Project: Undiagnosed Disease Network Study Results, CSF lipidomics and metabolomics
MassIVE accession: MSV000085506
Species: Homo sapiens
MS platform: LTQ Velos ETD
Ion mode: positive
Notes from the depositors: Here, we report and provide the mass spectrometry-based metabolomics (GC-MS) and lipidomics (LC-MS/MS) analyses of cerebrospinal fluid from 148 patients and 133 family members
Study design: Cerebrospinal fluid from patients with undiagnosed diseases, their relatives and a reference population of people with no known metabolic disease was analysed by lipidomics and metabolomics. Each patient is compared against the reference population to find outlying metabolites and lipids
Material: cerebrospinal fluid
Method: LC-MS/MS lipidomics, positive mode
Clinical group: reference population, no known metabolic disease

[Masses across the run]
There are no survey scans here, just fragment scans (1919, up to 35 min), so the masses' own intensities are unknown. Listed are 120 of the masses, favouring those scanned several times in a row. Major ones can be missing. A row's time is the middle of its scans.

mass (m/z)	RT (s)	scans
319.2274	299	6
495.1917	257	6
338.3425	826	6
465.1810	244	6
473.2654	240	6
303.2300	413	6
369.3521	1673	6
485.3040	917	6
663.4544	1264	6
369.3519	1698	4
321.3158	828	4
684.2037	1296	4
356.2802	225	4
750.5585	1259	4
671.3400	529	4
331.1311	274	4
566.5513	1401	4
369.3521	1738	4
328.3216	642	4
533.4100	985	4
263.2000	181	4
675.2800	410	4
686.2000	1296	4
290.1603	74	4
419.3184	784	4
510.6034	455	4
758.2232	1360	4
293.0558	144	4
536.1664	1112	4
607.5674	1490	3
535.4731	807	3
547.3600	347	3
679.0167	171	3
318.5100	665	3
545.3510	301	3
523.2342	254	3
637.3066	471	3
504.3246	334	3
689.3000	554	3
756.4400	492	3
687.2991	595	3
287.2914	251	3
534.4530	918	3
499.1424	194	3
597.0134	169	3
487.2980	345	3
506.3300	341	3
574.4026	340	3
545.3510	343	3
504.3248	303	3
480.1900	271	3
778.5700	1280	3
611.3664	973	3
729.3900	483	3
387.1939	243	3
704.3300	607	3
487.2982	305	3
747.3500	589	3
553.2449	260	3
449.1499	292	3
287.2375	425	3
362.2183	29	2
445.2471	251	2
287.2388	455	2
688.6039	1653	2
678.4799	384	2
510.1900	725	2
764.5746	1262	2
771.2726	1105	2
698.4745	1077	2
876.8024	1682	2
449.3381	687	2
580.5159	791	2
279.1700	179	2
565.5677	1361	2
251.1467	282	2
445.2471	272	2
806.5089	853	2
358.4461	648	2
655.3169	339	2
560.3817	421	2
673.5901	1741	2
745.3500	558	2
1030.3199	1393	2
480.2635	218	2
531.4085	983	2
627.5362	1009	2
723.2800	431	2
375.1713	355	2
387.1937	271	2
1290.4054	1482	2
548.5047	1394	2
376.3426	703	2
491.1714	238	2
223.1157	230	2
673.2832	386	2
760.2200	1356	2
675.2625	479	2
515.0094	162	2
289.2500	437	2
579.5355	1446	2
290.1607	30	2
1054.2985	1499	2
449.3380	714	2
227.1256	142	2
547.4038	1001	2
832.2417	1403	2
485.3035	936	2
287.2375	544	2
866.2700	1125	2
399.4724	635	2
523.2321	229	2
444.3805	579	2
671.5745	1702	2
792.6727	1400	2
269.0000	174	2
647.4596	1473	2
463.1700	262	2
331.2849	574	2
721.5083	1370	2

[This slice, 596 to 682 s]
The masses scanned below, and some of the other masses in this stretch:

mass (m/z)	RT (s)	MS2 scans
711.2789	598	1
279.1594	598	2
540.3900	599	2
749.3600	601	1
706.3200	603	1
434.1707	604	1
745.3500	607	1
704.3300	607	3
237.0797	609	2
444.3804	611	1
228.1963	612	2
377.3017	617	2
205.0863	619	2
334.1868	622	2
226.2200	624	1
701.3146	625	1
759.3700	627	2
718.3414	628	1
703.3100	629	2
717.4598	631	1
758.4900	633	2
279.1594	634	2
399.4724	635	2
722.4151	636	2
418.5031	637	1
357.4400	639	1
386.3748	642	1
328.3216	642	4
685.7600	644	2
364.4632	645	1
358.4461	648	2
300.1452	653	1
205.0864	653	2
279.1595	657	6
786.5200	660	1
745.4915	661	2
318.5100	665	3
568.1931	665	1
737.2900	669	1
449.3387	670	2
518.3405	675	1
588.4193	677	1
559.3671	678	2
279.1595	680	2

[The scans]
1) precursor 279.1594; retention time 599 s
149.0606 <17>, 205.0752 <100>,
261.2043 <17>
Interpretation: Ion formula C16H23O4+; adduct and structure open. This scan alone may not settle the call. Some main peaks are unassigned, so the spectrum may be mixed.

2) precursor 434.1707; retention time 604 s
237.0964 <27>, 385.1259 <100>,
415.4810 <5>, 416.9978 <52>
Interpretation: Ion formula probably C22H26F2N3O2S+. This scan alone may not settle the call.

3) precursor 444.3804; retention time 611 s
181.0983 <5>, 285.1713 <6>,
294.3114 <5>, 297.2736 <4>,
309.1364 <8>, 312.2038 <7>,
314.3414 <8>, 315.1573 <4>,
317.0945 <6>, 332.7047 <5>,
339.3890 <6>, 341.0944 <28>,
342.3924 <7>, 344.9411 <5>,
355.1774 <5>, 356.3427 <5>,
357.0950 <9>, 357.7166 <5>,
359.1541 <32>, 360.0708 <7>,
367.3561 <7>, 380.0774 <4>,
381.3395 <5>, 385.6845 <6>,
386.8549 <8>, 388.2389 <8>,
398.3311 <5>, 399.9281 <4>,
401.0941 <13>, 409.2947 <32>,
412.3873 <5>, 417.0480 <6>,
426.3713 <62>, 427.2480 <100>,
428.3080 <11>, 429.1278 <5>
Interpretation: Likely siloxane background ion. This scan alone may not settle the call.

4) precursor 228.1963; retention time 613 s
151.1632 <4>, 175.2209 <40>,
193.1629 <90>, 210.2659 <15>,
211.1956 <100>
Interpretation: Ion formula probably C13H26NO2+. Some main peaks are unassigned, so the spectrum may be mixed.

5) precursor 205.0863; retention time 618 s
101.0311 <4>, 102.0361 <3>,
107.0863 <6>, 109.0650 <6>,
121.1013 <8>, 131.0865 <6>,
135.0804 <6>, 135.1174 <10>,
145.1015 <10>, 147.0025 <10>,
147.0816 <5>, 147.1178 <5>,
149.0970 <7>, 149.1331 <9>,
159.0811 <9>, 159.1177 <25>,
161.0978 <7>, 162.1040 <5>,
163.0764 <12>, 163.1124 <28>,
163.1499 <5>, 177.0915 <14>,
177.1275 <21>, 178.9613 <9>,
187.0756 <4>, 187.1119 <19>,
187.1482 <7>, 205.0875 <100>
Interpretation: Ion formula probably C12H13O3+. This scan alone may not settle the call.

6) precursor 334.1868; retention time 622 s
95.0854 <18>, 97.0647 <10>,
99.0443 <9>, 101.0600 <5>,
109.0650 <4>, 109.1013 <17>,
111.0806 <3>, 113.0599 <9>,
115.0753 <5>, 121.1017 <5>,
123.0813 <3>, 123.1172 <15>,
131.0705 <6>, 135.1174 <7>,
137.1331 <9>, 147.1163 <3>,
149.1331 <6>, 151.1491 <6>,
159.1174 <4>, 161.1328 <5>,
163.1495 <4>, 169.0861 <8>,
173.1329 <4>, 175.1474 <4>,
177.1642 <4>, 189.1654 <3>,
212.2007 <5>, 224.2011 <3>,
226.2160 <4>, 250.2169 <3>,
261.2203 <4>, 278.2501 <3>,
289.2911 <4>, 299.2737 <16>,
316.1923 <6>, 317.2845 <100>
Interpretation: Ion formula probably C15H28NO7+. This spectrum alone may not be enough to confirm it.

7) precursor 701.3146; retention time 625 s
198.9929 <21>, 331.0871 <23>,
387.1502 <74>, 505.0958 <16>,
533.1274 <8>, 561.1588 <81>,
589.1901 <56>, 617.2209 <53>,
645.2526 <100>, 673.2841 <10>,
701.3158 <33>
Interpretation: Tentative formulas, best first: C35H50NaO13+, score 0.51. Top candidate: [M+Na]+ of C35H50O13. Assuming C35H50NaO13+: fragment formulas: 673.2841 C33H46NaO13+, 645.2526 C31H42NaO13+, 617.2209 C29H38NaO13+, 589.1901 C27H34NaO13+, 561.1588 C25H30NaO13+, 533.1274 C23H26NaO13+, 505.0958 C21H22NaO13+, 387.1502 C14H27O12+, 331.0871 C10H19O12+. Mass differences fit C4H8 to 645.2526.

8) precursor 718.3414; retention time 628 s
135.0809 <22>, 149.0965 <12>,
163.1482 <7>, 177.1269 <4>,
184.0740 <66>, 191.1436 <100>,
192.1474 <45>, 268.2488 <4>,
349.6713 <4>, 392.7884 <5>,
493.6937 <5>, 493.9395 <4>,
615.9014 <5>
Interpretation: Fragments with one fitting formula: 163.1482 C12H19+, 149.0965 C10H13O+, 135.0809 C9H11O+.

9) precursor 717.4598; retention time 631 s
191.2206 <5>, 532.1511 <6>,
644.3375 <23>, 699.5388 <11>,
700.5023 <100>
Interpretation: Ion formula probably C42H61N4O6+. This scan alone may not settle the call. Some main peaks are unassigned, so the spectrum may be mixed.

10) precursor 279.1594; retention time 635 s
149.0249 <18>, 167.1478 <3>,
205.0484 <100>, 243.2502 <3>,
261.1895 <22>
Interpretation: Ion formula C16H23O4+; adduct and structure open. This scan alone may not settle the call. Some main peaks are unassigned, so the spectrum may be mixed.

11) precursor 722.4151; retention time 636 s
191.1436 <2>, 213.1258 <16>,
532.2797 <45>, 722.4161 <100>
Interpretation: [M+Na]+ of C42H57N3O6; best candidate, uncertain: Antioxidant TH-1790, Cc1cc(C(C)(C)C)c(O)c(C)c1Cn1c(=O)n(Cc2c(C)cc(C(C)(C)C)c(O)c2C)c(=O)n(Cc2c(C)cc(C(C)(C)C)c(O)c2C)c1=O. Likely class: Benzene and substituted derivatives.
Fragment ions: m/z 191.1436 C13H19O+; m/z 213.1258 C13H18NaO+; m/z 532.2797 C29H39N3NaO5+; m/z 722.4161 precursor
Ranked candidates for C42H57N3O6 [M+Na]+: Antioxidant TH-1790, Cc1cc(C(C)(C)C)c(O)c(C)c1Cn1c(=O)n(Cc2c(C)cc(C(C)(C)C)c(O)c2C)c(=O)n(Cc2c(C)cc(C(C)(C)C)c(O)c2C)c1=O, p=0.57; CCc1cc(Cn2c(=O)n(Cc3cc(CC)c(O)c(C(C)(C)C)c3)c(=O)n(Cc3cc(CC)c(O)c(C(C)(C)C)c3)c2=O)cc(C(C)(C)C)c1O, p=0.04; CC(C)c1cc(Cn2c(=O)n(Cc3cc(C(C)C)c(O)c(C(C)C)c3)c(=O)n(Cc3cc(C(C)C)c(O)c(C(C)C)c3)c2=O)cc(C(C)C)c1O, p=0.04; other, p=0.35

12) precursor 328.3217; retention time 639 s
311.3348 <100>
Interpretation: Ion formula probably C20H42NO2+. Some main peaks are unassigned, so the spectrum may be mixed.

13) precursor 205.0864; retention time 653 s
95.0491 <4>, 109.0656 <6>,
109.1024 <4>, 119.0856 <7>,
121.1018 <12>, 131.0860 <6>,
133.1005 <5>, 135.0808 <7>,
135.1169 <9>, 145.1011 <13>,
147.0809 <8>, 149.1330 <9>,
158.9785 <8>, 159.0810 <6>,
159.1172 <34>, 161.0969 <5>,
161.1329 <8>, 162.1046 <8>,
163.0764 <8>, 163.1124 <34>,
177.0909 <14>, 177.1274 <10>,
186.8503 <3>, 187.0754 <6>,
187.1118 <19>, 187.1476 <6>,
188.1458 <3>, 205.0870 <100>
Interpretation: Ion formula probably C12H13O3+.

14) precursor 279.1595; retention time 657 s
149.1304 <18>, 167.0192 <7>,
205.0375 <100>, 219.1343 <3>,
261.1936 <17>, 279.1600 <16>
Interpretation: Ion formula C16H23O4+; adduct and structure open. This scan alone may not settle the call. Some main peaks are unassigned, so the spectrum may be mixed.

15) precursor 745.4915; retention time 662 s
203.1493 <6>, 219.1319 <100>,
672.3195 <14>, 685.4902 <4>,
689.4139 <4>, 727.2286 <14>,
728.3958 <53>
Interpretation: Ion formula probably C44H65N4O6+. This ion alone may not settle the call.

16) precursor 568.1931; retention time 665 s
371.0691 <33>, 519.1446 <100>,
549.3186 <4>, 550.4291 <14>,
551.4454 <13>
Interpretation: Likely siloxane background ion. This scan alone may not settle the call.

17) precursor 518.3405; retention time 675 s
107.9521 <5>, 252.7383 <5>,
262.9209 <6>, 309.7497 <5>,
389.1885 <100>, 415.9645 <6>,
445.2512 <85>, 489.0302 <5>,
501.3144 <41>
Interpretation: Ion formula probably C30H49NO4P+. This ion alone may not settle the call.
Fragment ions: m/z 389.1885 C22H30O4P+; m/z 445.2512 C26H38O4P+ loss of C4H11N; m/z 501.3144 C30H46O4P+ loss of NH3

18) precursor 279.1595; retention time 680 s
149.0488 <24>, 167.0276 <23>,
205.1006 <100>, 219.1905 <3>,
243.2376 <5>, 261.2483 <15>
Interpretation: Ion formula C16H23O4+; adduct and structure open. This scan alone may not settle the call.

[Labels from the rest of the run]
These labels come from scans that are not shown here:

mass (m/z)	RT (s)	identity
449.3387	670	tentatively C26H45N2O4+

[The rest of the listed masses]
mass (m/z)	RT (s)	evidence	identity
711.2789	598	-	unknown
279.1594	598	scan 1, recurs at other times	probably C16H23O4+ (the spectrum may be mixed) (perhaps background, or a peak's tail)
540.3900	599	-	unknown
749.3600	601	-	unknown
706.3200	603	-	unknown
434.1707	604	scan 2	tentatively C22H26F2N3O2S+
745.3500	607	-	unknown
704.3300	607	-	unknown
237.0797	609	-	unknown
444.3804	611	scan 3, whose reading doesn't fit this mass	unknown
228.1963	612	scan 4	tentatively C13H26NO2+ (the spectrum may be mixed)
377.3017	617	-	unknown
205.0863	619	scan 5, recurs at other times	tentatively C12H13O3+ (perhaps background, or a peak's tail)
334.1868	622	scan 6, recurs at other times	tentatively C15H28NO7+ (perhaps background, or a peak's tail)
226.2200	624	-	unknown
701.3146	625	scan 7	unknown
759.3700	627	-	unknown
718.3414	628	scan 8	unknown
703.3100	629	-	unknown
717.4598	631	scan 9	tentatively C42H61N4O6+ (the spectrum may be mixed)
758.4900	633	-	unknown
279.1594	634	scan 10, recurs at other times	probably C16H23O4+ (the spectrum may be mixed) (perhaps background, or a peak's tail)
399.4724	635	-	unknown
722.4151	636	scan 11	tentatively Antioxidant TH-1790, C42H57N3O6 [M+Na]+, usually a lab contaminant
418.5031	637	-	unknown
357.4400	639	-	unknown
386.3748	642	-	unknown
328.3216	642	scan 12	tentatively C20H42NO2+ (the spectrum may be mixed)
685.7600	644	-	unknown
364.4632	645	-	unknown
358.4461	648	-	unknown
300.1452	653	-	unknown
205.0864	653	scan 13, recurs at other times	tentatively C12H13O3+ (perhaps background, or a peak's tail)
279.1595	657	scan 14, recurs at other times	probably C16H23O4+ (the spectrum may be mixed) (perhaps background, or a peak's tail)
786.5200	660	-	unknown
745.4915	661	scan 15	tentatively C44H65N4O6+
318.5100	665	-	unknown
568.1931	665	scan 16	probably a siloxane background ion
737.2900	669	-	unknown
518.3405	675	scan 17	tentatively C30H49NO4P+
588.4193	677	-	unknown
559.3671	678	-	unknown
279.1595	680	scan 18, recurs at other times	probably C16H23O4+ (perhaps background, or a peak's tail)